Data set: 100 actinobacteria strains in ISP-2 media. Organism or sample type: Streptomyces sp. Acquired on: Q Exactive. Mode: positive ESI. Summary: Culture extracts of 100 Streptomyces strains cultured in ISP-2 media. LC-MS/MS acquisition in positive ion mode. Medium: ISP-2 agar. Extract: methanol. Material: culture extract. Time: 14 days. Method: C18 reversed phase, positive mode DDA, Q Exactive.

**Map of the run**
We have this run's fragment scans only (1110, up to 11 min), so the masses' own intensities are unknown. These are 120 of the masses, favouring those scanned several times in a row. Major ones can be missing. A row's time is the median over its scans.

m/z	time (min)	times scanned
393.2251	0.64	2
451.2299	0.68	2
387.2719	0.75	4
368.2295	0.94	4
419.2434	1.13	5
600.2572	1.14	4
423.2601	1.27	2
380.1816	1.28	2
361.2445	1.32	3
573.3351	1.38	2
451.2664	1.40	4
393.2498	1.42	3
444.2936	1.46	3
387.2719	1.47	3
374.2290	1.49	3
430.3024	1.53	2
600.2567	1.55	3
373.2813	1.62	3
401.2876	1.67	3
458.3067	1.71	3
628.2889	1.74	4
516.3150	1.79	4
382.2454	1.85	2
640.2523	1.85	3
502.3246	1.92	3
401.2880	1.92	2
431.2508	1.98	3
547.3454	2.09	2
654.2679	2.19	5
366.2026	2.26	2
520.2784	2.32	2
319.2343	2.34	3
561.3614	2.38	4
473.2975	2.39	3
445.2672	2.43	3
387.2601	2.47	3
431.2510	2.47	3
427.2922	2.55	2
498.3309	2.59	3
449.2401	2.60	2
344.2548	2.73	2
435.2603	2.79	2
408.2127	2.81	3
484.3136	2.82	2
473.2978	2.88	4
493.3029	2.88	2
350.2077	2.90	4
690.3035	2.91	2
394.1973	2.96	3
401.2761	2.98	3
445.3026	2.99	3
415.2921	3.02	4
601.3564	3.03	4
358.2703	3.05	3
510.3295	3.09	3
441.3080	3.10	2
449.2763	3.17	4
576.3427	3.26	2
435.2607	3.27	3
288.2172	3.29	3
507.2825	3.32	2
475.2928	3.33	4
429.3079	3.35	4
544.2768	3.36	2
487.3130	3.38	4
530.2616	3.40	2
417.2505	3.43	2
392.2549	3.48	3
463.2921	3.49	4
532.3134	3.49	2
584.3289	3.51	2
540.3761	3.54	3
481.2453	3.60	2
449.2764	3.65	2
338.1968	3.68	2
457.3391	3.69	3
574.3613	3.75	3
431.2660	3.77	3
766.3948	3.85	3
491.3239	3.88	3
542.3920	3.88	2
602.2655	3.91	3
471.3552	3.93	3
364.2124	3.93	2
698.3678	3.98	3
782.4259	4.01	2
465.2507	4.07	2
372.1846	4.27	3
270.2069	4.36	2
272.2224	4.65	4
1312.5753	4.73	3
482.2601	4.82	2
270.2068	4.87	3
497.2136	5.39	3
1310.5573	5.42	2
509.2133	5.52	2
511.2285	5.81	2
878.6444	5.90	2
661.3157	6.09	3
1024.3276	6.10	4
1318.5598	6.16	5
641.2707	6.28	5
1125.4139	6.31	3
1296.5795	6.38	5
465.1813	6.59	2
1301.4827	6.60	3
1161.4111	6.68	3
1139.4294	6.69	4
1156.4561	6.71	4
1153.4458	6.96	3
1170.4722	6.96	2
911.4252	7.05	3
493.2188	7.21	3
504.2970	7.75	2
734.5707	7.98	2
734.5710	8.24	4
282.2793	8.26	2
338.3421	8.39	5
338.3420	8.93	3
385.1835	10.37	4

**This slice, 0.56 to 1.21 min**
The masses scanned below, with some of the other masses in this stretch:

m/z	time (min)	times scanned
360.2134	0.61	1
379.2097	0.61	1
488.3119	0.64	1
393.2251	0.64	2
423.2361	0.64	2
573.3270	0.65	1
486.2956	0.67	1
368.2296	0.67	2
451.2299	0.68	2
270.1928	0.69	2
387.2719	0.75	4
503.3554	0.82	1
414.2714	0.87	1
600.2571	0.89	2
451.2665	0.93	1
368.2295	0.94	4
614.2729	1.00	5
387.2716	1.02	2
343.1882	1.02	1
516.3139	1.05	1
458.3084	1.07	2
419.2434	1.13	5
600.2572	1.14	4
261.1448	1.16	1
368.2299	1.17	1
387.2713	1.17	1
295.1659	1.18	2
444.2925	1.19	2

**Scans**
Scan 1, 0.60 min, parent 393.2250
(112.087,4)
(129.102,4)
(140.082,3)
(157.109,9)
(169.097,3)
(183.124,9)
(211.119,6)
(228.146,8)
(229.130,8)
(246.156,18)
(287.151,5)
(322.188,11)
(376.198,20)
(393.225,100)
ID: [M+H]+ of C18H28N6O4; a weak lead is Arg-Ala-Phe, CC(NC(=O)C(N)CCCN=C(N)N)C(=O)NC(Cc1ccccc1)C(=O)O or something close to it. Likely class: Polypeptides.
Candidates for C18H28N6O4 [M+H]+, with the chance of each: Arg-Ala-Phe, CC(NC(=O)C(N)CCCN=C(N)N)C(=O)NC(Cc1ccccc1)C(=O)O (10%); other (90%)
Peak formulas, by exact mass: m/z 112.087 C5H10N3+; m/z 129.102 C6H13N2O+; m/z 140.082 C6H10N3O+; m/z 157.109 C6H13N4O+; m/z 169.097 C8H13N2O2+; m/z 183.124 C8H15N4O+; m/z 211.119 C9H15N4O2+; m/z 228.146 C9H18N5O2+; m/z 229.130 C9H17N4O3+; m/z 246.156 C9H20N5O3+; m/z 287.151 C15H19N4O2+; m/z 322.188 C15H24N5O3+ (loss of C3H5NO); m/z 376.198 C18H26N5O4+ (loss of NH3); m/z 393.225 precursor

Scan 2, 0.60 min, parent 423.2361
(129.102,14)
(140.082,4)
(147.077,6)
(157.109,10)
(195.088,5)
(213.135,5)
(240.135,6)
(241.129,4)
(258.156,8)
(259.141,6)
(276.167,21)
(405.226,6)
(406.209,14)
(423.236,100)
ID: Ion C19H31N6O5+, likely [M+H]+ of C19H30N6O5; structure open. Likely class: Polypeptides.
Peak formulas, by exact mass: m/z 129.102 C6H13N2O+; m/z 140.082 C6H10N3O+; m/z 147.077 C5H11N2O3+; m/z 157.109 C6H13N4O+; m/z 195.088 C8H11N4O2+; m/z 213.135 C9H17N4O2+; m/z 240.135 C11H18N3O3+; m/z 241.129 C10H17N4O3+; m/z 258.156 C10H20N5O3+; m/z 259.141 C10H19N4O4+; m/z 276.167 C10H22N5O4+; m/z 405.226 C19H29N6O4+ (loss of H2O); m/z 406.209 C19H28N5O5+ (loss of NH3); m/z 423.236 precursor

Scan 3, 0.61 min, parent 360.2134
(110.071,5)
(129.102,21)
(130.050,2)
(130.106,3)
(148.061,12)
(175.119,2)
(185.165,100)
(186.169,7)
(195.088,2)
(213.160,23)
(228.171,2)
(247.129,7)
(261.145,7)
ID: Ion C16H30N3O6+, likely [M+H]+ of C16H29N3O6; structure open. Likely class: Polypeptides.
Candidates for C16H29N3O6 [M+H]+, with the chance of each: Leu-Val-Glu, CC(C)CC(N)C(=O)NC(C(=O)NC(CCC(=O)O)C(=O)O)C(C)C (7%); Ile-Val-Glu, CCC(C)C(N)C(=O)NC(C(=O)NC(CCC(=O)O)C(=O)O)C(C)C (5%); other (88%)
Peak formulas, by exact mass: m/z 110.071 C5H8N3+; m/z 129.102 C6H13N2O+; m/z 148.061 C5H10NO4+; m/z 185.165 C10H21N2O+; m/z 213.160 C11H21N2O2+; m/z 247.129 C10H19N2O5+; m/z 261.145 C11H21N2O5+ (loss of C5H9NO)

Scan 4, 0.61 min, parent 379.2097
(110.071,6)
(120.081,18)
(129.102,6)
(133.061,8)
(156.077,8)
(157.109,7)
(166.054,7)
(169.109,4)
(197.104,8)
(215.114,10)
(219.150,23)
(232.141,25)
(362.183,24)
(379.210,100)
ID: [M+H]+ of C17H26N6O4; a weak lead is Arg-Gly-Phe, NC(N)=NCCCC(N)C(=O)NCC(=O)NC(Cc1ccccc1)C(=O)O or something close to it. Likely class: Polypeptides.
Candidates for C17H26N6O4 [M+H]+, with the chance of each: Arg-Gly-Phe, NC(N)=NCCCC(N)C(=O)NCC(=O)NC(Cc1ccccc1)C(=O)O (17%); other (83%)
Peak formulas, by exact mass: m/z 110.071 C5H8N3+; m/z 120.081 C8H10N+; m/z 129.102 C6H13N2O+; m/z 133.061 C4H9N2O3+; m/z 156.077 C6H10N3O2+; m/z 157.109 C6H13N4O+; m/z 166.054 C11H6N2+•; m/z 169.109 C7H13N4O+; m/z 197.104 C8H13N4O2+; m/z 215.114 C8H15N4O3+; m/z 219.150 C13H19N2O+; m/z 232.141 C8H18N5O3+; m/z 362.183 C17H24N5O4+ (loss of NH3); m/z 379.210 precursor

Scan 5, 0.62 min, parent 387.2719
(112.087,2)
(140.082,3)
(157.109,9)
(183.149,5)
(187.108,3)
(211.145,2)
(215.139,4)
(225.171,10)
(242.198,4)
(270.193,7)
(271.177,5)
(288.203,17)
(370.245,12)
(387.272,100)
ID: Ion C17H35N6O4+, likely [M+H]+ of C17H34N6O4; structure open.
Peak formulas, by exact mass: m/z 112.087 C5H10N3+; m/z 140.082 C6H10N3O+; m/z 157.109 C6H13N4O+; m/z 183.149 C10H19N2O+; m/z 187.108 C8H15N2O3+; m/z 211.145 C11H19N2O2+; m/z 215.139 C10H19N2O3+; m/z 225.171 C11H21N4O+; m/z 242.198 C11H24N5O+; m/z 270.193 C12H24N5O2+; m/z 271.177 C12H23N4O3+; m/z 288.203 C12H26N5O3+ (loss of C5H9NO); m/z 370.245 C17H32N5O4+ (loss of NH3); m/z 387.272 precursor

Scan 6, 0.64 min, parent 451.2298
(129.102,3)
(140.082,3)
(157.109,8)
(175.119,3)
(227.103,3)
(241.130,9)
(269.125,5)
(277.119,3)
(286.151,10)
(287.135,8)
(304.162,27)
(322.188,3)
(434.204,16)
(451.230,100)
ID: [M+H]+ of C20H30N6O6; a weak lead is Arg-Glu-Phe, NC(N)=NCCCC(N)C(=O)NC(CCC(=O)O)C(=O)NC(Cc1ccccc1)C(=O)O or something close to it.
Candidates for C20H30N6O6 [M+H]+, with the chance of each: Arg-Glu-Phe, NC(N)=NCCCC(N)C(=O)NC(CCC(=O)O)C(=O)NC(Cc1ccccc1)C(=O)O (22%); other (78%)
Peak formulas, by exact mass: m/z 129.102 C6H13N2O+; m/z 140.082 C6H10N3O+; m/z 157.109 C6H13N4O+; m/z 175.119 C6H15N4O2+; m/z 227.103 C10H15N2O4+; m/z 241.130 C10H17N4O3+; m/z 269.125 C11H17N4O4+; m/z 277.119 C14H17N2O4+; m/z 286.151 C11H20N5O4+; m/z 287.135 C11H19N4O5+; m/z 304.162 C11H22N5O5+; m/z 322.188 C15H24N5O3+; m/z 434.204 C20H28N5O6+ (loss of NH3); m/z 451.230 precursor

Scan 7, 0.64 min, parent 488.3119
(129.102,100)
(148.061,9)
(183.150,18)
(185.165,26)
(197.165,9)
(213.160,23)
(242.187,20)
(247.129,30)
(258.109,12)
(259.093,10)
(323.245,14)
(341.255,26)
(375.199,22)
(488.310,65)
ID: Fragments with one fitting formula: 148.061 C5H10NO4+, 129.102 C6H13N2O+. Formula candidates: C27H42N3O5+, score 0.14. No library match.

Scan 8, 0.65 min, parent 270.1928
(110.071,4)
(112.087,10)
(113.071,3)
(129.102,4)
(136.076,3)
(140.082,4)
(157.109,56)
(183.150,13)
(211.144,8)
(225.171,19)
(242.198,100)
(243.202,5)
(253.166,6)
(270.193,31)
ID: The ion is C12H24N5O2+. Likely class: Carboxylic acids and derivatives.
Peak formulas, by exact mass: m/z 110.071 C5H8N3+; m/z 112.087 C5H10N3+; m/z 129.102 C6H13N2O+; m/z 157.109 C6H13N4O+; m/z 183.150 C10H19N2O+ (loss of C2H5N3O); m/z 211.144 C11H19N2O2+ (loss of CH5N3); m/z 225.171 C11H21N4O+ (loss of CH3NO); m/z 242.198 C11H24N5O+ (loss of CO); m/z 253.166 C12H21N4O2+ (loss of NH3); m/z 270.193 precursor

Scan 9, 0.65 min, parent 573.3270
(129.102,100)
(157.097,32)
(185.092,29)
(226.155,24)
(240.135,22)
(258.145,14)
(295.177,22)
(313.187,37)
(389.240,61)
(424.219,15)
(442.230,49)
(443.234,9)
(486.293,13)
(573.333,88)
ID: Fragments with one fitting formula: 157.097 C7H13N2O2+, 129.102 C6H13N2O+. No confident formula. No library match.

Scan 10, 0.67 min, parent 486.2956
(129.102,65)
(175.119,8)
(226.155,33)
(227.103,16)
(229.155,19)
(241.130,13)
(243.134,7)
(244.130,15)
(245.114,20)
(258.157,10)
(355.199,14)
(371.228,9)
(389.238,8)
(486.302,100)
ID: Fragments with one fitting formula: 129.102 C6H13N2O+. No confident formula. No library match.

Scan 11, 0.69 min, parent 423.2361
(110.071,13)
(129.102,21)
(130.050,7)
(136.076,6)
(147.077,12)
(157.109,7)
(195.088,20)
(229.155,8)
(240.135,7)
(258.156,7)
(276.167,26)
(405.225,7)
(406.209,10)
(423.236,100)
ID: Ion C19H31N6O5+, likely [M+H]+ of C19H30N6O5; structure open. Likely class: Polypeptides.
Peak formulas, by exact mass: m/z 110.071 C5H8N3+; m/z 129.102 C6H13N2O+; m/z 130.050 C5H8NO3+; m/z 136.076 C8H10NO+; m/z 147.077 C5H11N2O3+; m/z 157.109 C6H13N4O+; m/z 195.088 C8H11N4O2+; m/z 229.155 C11H21N2O3+; m/z 240.135 C11H18N3O3+; m/z 258.156 C10H20N5O3+; m/z 276.167 C10H22N5O4+; m/z 405.225 C19H29N6O4+ (loss of H2O); m/z 406.209 C19H28N5O5+ (loss of NH3); m/z 423.236 precursor

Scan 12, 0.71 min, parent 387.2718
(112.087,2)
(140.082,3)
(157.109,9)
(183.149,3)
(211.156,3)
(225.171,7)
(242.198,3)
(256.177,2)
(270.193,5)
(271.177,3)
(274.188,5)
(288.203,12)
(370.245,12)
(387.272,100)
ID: Ion C17H35N6O4+, likely [M+H]+ of C17H34N6O4; structure open. Likely class: Polypeptides.
Candidates for C17H34N6O4 [M+H]+, with the chance of each: Arg-Val-Ile, CCC(C)C(NC(=O)C(NC(=O)C(N)CCCN=C(N)N)C(C)C)C(=O)O (13%); other (87%)
Peak formulas, by exact mass: m/z 112.087 C5H10N3+; m/z 140.082 C6H10N3O+; m/z 157.109 C6H13N4O+; m/z 183.149 C10H19N2O+; m/z 211.156 C10H19N4O+; m/z 225.171 C11H21N4O+; m/z 242.198 C11H24N5O+; m/z 256.177 C11H22N5O2+; m/z 270.193 C12H24N5O2+; m/z 271.177 C12H23N4O3+; m/z 274.188 C11H24N5O3+; m/z 288.203 C12H26N5O3+ (loss of C5H9NO); m/z 370.245 C17H32N5O4+ (loss of NH3); m/z 387.272 precursor

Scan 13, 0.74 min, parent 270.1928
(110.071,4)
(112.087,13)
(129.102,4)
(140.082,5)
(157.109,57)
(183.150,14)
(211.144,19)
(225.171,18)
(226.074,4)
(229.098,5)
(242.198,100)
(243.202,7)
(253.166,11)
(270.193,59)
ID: Tentative composition C12H24N5O2+. Likely class: Carboxylic acids and derivatives.
Peak formulas, by exact mass: m/z 112.087 C5H10N3+; m/z 129.102 C6H13N2O+; m/z 140.082 C6H10N3O+; m/z 157.109 C6H13N4O+; m/z 183.150 C10H19N2O+ (loss of C2H5N3O); m/z 211.144 C11H19N2O2+ (loss of CH5N3); m/z 225.171 C11H21N4O+ (loss of CH3NO); m/z 242.198 C11H24N5O+ (loss of CO); m/z 253.166 C12H21N4O2+ (loss of NH3); m/z 270.193 precursor

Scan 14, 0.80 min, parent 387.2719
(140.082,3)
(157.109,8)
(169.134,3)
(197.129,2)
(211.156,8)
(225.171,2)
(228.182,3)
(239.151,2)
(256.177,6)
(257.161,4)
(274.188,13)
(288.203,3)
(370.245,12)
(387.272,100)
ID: Ion C17H35N6O4+, likely [M+H]+ of C17H34N6O4; structure open. Likely class: Polypeptides.
Candidates for C17H34N6O4 [M+H]+, with the chance of each: Arg-Val-Ile, CCC(C)C(NC(=O)C(NC(=O)C(N)CCCN=C(N)N)C(C)C)C(=O)O (13%); other (87%)
Peak formulas, by exact mass: m/z 140.082 C6H10N3O+; m/z 157.109 C6H13N4O+; m/z 169.134 C9H17N2O+; m/z 197.129 C10H17N2O2+; m/z 211.156 C10H19N4O+; m/z 225.171 C11H21N4O+; m/z 228.182 C10H22N5O+; m/z 239.151 C11H19N4O2+; m/z 256.177 C11H22N5O2+; m/z 257.161 C11H21N4O3+; m/z 274.188 C11H24N5O3+; m/z 288.203 C12H26N5O3+ (loss of C5H9NO); m/z 370.245 C17H32N5O4+ (loss of NH3); m/z 387.272 precursor

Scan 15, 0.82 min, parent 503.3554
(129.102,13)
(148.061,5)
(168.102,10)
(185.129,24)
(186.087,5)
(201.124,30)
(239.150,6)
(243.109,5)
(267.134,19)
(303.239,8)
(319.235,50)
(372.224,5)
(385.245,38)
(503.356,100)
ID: Ion C23H47N6O6+, likely [M+H]+ of C23H46N6O6; structure open. Likely class: Fatty Acyls.
Candidates for C23H46N6O6 [M+H]+, with the chance of each: NCCCCCN(O)C(=O)CCC(=O)NCCCCCNC(=O)CCC(=O)N(O)CCCCCN (13%); NCCCCCNC(=O)CCC(=O)N(O)CCCCCNC(=O)CCC(=O)N(O)CCCCCN (in silico) (10%); other (77%)
Peak formulas, by exact mass: m/z 129.102 C6H13N2O+; m/z 148.061 C5H10NO4+; m/z 168.102 C9H14NO2+; m/z 185.129 C9H17N2O2+; m/z 186.087 C7H12N3O3+; m/z 201.124 C9H17N2O3+; m/z 239.150 C11H19N4O2+; m/z 243.109 C9H15N4O4+; m/z 267.134 C13H19N2O4+; m/z 303.239 C14H31N4O3+; m/z 319.235 C14H31N4O4+; m/z 372.224 C16H30N5O5+; m/z 385.245 C18H33N4O5+; m/z 503.356 precursor

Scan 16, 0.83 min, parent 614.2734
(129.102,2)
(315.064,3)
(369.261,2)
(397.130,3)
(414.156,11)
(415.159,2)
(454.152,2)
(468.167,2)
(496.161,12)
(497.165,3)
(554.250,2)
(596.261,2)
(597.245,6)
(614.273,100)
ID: Mass differences fit H2O to 596.261. Fragments with one fitting formula: 129.102 C6H13N2O+. Formula candidates: C31H40N3O10+, score 0.20. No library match.

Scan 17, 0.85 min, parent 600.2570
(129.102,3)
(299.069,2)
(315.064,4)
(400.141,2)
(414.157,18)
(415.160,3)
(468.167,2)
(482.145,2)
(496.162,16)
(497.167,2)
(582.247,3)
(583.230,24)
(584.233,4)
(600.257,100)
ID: Mass differences fit NH3 to 583.230, H2O to 582.247. Fragments with one fitting formula: 129.102 C6H13N2O+. Formula candidates: C31H34N7O6+, score 0.43; C30H38N3O10+, score 0.34; C30H37F2N5O4P+, score 0.20. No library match.

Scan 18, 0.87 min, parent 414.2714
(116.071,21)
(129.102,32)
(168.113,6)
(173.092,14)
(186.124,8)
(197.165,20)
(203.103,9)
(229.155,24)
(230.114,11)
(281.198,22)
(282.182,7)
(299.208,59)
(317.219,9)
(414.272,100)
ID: Ion C19H36N5O5+, likely [M+H]+ of C19H35N5O5; structure open.
Peak formulas, by exact mass: m/z 116.071 C5H10NO2+; m/z 129.102 C6H13N2O+; m/z 168.113 C8H14N3O+; m/z 173.092 C7H13N2O3+; m/z 186.124 C8H16N3O2+; m/z 197.165 C11H21N2O+; m/z 203.103 C8H15N2O4+; m/z 229.155 C11H21N2O3+; m/z 230.114 C9H16N3O4+; m/z 281.198 C14H25N4O2+; m/z 282.182 C14H24N3O3+; m/z 299.208 C14H27N4O3+; m/z 317.219 C14H29N4O4+ (loss of C5H7NO); m/z 414.272 precursor

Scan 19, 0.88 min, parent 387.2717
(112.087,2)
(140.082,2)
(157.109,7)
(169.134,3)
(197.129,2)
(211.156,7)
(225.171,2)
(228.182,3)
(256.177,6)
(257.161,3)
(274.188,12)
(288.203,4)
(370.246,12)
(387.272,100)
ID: Ion C17H35N6O4+, likely [M+H]+ of C17H34N6O4; structure open. Likely class: Polypeptides.
Candidates for C17H34N6O4 [M+H]+, with the chance of each: Arg-Val-Ile, CCC(C)C(NC(=O)C(NC(=O)C(N)CCCN=C(N)N)C(C)C)C(=O)O (13%); other (87%)
Peak formulas, by exact mass: m/z 112.087 C5H10N3+; m/z 140.082 C6H10N3O+; m/z 157.109 C6H13N4O+; m/z 169.134 C9H17N2O+; m/z 197.129 C10H17N2O2+; m/z 211.156 C10H19N4O+; m/z 225.171 C11H21N4O+; m/z 228.182 C10H22N5O+; m/z 256.177 C11H22N5O2+; m/z 257.161 C11H21N4O3+; m/z 274.188 C11H24N5O3+; m/z 288.203 C12H26N5O3+ (loss of C5H9NO); m/z 370.246 C17H32N5O4+ (loss of NH3); m/z 387.272 precursor

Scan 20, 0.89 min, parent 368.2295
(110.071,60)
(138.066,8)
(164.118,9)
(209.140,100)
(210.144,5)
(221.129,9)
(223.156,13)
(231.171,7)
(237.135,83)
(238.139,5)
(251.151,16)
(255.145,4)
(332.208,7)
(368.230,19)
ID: Ion C17H30N5O4+, likely [M+H]+ of C17H29N5O4; structure open.
Candidates for C17H29N5O4 [M+H]+, with the chance of each: CCC(C)C(NC(=O)C(NC(=O)C(N)Cc1cnc[nH]1)C(C)C)C(=O)O (17%); CC(C)CC(NC(=O)C(NC(=O)C(N)Cc1cnc[nH]1)C(C)C)C(=O)O (6%); other (77%)
Peak formulas, by exact mass: m/z 110.071 C5H8N3+; m/z 138.066 C6H8N3O+; m/z 164.118 C9H14N3+; m/z 209.140 C10H17N4O+; m/z 221.129 C12H17N2O2+; m/z 223.156 C11H19N4O+; m/z 231.171 C11H23N2O3+; m/z 237.135 C11H17N4O2+; m/z 251.151 C12H19N4O2+; m/z 255.145 C11H19N4O3+; m/z 332.208 C17H26N5O2+ (loss of 2 H2O); m/z 368.230 precursor

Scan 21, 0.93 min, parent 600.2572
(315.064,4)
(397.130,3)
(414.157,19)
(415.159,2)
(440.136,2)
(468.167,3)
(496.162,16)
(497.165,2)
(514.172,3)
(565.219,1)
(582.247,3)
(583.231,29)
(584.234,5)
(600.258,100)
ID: Mass differences fit NH3 to 583.231, H2O to 582.247. No confident formula. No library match.

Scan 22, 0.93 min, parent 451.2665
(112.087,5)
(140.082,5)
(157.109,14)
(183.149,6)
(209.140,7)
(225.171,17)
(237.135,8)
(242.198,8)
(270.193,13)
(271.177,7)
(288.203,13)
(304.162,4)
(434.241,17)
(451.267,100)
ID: [M+H]+ of C21H34N6O5; a weak lead is Arg-Leu-Tyr, CC(C)CC(NC(=O)C(N)CCCN=C(N)N)C(=O)NC(Cc1ccc(O)cc1)C(=O)O or something close to it. Likely class: Polypeptides.
Peak formulas, by exact mass: m/z 112.087 C5H10N3+; m/z 140.082 C6H10N3O+; m/z 157.109 C6H13N4O+; m/z 183.149 C10H19N2O+; m/z 209.140 C10H17N4O+; m/z 225.171 C11H21N4O+; m/z 237.135 C11H17N4O2+; m/z 242.198 C11H24N5O+; m/z 270.193 C12H24N5O2+; m/z 271.177 C12H23N4O3+; m/z 288.203 C12H26N5O3+; m/z 304.162 C11H22N5O5+; m/z 434.241 C21H32N5O5+ (loss of NH3); m/z 451.267 precursor

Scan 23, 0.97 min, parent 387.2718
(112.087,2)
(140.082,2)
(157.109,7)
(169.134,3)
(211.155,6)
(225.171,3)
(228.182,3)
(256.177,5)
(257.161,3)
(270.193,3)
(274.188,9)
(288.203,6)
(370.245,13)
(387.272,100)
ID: The ion is C17H35N6O4+. Likely class: Polypeptides.
Peak formulas, by exact mass: m/z 112.087 C5H10N3+; m/z 140.082 C6H10N3O+; m/z 157.109 C6H13N4O+; m/z 169.134 C9H17N2O+; m/z 211.155 C10H19N4O+; m/z 225.171 C11H21N4O+; m/z 228.182 C10H22N5O+; m/z 256.177 C11H22N5O2+; m/z 257.161 C11H21N4O3+; m/z 270.193 C12H24N5O2+; m/z 274.188 C11H24N5O3+; m/z 288.203 C12H26N5O3+ (loss of C5H9NO); m/z 370.245 C17H32N5O4+ (loss of NH3); m/z 387.272 precursor

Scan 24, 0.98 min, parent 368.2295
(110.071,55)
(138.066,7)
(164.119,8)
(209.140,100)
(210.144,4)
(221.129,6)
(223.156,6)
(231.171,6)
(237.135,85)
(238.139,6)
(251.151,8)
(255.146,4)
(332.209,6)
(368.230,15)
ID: Ion C17H30N5O4+, likely [M+H]+ of C17H29N5O4; structure open.
Candidates for C17H29N5O4 [M+H]+, with the chance of each: CCC(C)C(NC(=O)C(NC(=O)C(N)Cc1cnc[nH]1)C(C)C)C(=O)O (17%); CC(C)CC(NC(=O)C(NC(=O)C(N)Cc1cnc[nH]1)C(C)C)C(=O)O (6%); other (77%)
Peak formulas, by exact mass: m/z 110.071 C5H8N3+; m/z 138.066 C6H8N3O+; m/z 164.119 C9H14N3+; m/z 209.140 C10H17N4O+; m/z 221.129 C12H17N2O2+; m/z 223.156 C11H19N4O+; m/z 231.171 C11H23N2O3+; m/z 237.135 C11H17N4O2+; m/z 251.151 C12H19N4O2+; m/z 332.209 C17H26N5O2+ (loss of 2 H2O); m/z 368.230 precursor

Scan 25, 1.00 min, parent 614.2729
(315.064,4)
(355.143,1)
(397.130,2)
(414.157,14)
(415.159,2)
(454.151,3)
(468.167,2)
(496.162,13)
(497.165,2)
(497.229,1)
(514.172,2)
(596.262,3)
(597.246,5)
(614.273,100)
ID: Mass differences fit NH3 to 597.246, H2O to 596.262. No confident formula. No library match.

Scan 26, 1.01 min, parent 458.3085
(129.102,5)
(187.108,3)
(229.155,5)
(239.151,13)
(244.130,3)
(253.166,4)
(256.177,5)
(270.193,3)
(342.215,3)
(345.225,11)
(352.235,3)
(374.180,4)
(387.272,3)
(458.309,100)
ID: Tentative composition C20H40N7O5+.
Peak formulas, by exact mass: m/z 129.102 C6H13N2O+; m/z 187.108 C8H15N2O3+; m/z 229.155 C11H21N2O3+; m/z 239.151 C11H19N4O2+; m/z 253.166 C12H21N4O2+; m/z 256.177 C11H22N5O2+; m/z 270.193 C12H24N5O2+; m/z 342.215 C15H28N5O4+; m/z 345.225 C14H29N6O4+; m/z 352.235 C17H30N5O3+; m/z 387.272 C17H35N6O4+ (loss of C3H5NO); m/z 458.309 precursor

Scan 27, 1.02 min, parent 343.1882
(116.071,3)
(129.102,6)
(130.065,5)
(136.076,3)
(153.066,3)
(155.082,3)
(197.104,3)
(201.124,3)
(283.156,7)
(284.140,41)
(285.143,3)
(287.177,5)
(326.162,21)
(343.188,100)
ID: Ion C17H23N6O2+, likely [M+H]+ of C17H22N6O2; structure open.
Candidates for C17H22N6O2 [M+H]+, with the chance of each: NC(N)=NCCCC1NC(=O)C(Cc2c[nH]c3ccccc23)NC1=O (17%); other (83%)
Peak formulas, by exact mass: m/z 116.071 C5H10NO2+; m/z 129.102 C6H13N2O+; m/z 130.065 C9H8N+; m/z 136.076 C8H10NO+; m/z 153.066 C7H9N2O2+; m/z 155.082 C7H11N2O2+; m/z 197.104 C8H13N4O2+; m/z 283.156 C16H19N4O+ (loss of CH4N2O); m/z 284.140 C16H18N3O2+ (loss of CH5N3); m/z 326.162 C17H20N5O2+ (loss of NH3); m/z 343.188 precursor

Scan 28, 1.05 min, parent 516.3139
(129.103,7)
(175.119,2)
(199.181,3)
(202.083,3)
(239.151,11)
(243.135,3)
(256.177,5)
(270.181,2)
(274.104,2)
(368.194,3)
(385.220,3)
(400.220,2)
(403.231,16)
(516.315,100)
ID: Ion C22H42N7O7+, likely [M+H]+ of C22H41N7O7; structure open.
Peak formulas, by exact mass: m/z 129.103 C6H13N2O+; m/z 175.119 C6H15N4O2+; m/z 199.181 C11H23N2O+; m/z 202.083 C7H12N3O4+; m/z 239.151 C11H19N4O2+; m/z 243.135 C11H19N2O4+; m/z 256.177 C11H22N5O2+; m/z 270.181 C13H24N3O3+; m/z 368.194 C16H26N5O5+; m/z 385.220 C16H29N6O5+; m/z 400.220 C17H30N5O6+; m/z 403.231 C16H31N6O6+; m/z 516.315 precursor

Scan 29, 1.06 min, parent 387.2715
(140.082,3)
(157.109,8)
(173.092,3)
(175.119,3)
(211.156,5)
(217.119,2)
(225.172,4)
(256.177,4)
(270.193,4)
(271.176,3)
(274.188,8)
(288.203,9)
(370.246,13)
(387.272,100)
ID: The ion is C17H35N6O4+. Likely class: Polypeptides.
Peak formulas, by exact mass: m/z 140.082 C6H10N3O+; m/z 157.109 C6H13N4O+; m/z 173.092 C7H13N2O3+; m/z 175.119 C6H15N4O2+; m/z 211.156 C10H19N4O+; m/z 217.119 C9H17N2O4+; m/z 225.172 C11H21N4O+; m/z 256.177 C11H22N5O2+; m/z 270.193 C12H24N5O2+; m/z 271.176 C12H23N4O3+; m/z 274.188 C11H24N5O3+; m/z 288.203 C12H26N5O3+ (loss of C5H9NO); m/z 370.246 C17H32N5O4+ (loss of NH3); m/z 387.272 precursor

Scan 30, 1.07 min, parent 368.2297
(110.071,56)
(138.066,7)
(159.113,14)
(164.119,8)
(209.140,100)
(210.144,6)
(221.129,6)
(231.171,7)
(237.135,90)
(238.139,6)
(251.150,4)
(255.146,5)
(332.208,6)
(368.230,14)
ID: Ion C17H30N5O4+, likely [M+H]+ of C17H29N5O4; structure open.
Candidates for C17H29N5O4 [M+H]+, with the chance of each: CCC(C)C(NC(=O)C(NC(=O)C(N)Cc1cnc[nH]1)C(C)C)C(=O)O (17%); CC(C)CC(NC(=O)C(NC(=O)C(N)Cc1cnc[nH]1)C(C)C)C(=O)O (6%); other (77%)
Peak formulas, by exact mass: m/z 110.071 C5H8N3+; m/z 138.066 C6H8N3O+; m/z 159.113 C7H15N2O2+; m/z 164.119 C9H14N3+; m/z 209.140 C10H17N4O+; m/z 221.129 C12H17N2O2+; m/z 231.171 C11H23N2O3+; m/z 237.135 C11H17N4O2+; m/z 251.150 C12H19N4O2+; m/z 255.146 C11H19N4O3+; m/z 332.208 C17H26N5O2+ (loss of 2 H2O); m/z 368.230 precursor

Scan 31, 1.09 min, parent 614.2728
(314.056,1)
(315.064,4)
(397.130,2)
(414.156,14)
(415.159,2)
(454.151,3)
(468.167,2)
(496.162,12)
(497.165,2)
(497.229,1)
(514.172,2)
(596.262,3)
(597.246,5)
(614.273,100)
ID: Mass differences fit NH3 to 597.246, H2O to 596.262. No confident formula. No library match.

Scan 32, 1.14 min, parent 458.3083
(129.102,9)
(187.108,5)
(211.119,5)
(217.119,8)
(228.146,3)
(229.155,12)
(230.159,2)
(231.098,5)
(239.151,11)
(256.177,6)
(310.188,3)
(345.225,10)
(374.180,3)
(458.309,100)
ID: Tentative composition C20H40N7O5+.
Peak formulas, by exact mass: m/z 129.102 C6H13N2O+; m/z 187.108 C8H15N2O3+; m/z 211.119 C9H15N4O2+; m/z 217.119 C9H17N2O4+; m/z 228.146 C9H18N5O2+; m/z 229.155 C11H21N2O3+; m/z 231.098 C9H15N2O5+; m/z 239.151 C11H19N4O2+; m/z 256.177 C11H22N5O2+; m/z 310.188 C14H24N5O3+; m/z 345.225 C14H29N6O4+; m/z 458.309 precursor

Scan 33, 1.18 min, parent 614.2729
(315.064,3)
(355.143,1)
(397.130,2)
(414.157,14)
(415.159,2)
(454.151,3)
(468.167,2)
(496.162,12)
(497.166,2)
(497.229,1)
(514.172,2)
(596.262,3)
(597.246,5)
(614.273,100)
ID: Mass differences fit NH3 to 597.246, H2O to 596.262. No confident formula. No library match.

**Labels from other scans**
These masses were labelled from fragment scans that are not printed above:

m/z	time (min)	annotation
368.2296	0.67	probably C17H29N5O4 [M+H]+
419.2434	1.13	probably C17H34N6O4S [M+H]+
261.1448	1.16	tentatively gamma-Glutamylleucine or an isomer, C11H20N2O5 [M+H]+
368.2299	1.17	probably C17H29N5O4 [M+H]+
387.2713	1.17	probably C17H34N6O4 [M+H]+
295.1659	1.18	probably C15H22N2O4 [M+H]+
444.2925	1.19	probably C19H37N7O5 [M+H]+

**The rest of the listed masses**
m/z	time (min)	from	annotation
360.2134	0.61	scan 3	probably C16H29N3O6 [M+H]+
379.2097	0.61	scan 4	tentatively Arg-Gly-Phe or an isomer, C17H26N6O4 [M+H]+
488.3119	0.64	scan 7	unknown
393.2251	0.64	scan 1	tentatively Arg-Ala-Phe or an isomer, C18H28N6O4 [M+H]+
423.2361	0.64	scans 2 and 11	probably C19H30N6O5 [M+H]+
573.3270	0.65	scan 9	unknown
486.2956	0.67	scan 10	unknown
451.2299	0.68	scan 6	tentatively Arg-Glu-Phe or an isomer, C20H30N6O6 [M+H]+
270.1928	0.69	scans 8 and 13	C12H24N5O2+
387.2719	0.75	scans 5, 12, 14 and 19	probably C17H34N6O4 [M+H]+
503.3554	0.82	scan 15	probably C23H46N6O6 [M+H]+
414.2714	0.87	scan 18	probably C19H35N5O5 [M+H]+
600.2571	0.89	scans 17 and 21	unknown
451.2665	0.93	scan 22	tentatively Arg-Leu-Tyr or an isomer, C21H34N6O5 [M+H]+
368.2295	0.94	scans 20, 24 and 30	probably C17H29N5O4 [M+H]+
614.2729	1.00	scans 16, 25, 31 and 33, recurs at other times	unknown (perhaps background, or a peak's tail)
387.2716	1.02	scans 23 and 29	C17H35N6O4+
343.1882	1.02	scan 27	probably C17H22N6O2 [M+H]+
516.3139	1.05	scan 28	probably C22H41N7O7 [M+H]+
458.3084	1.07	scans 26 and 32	tentatively C20H40N7O5+
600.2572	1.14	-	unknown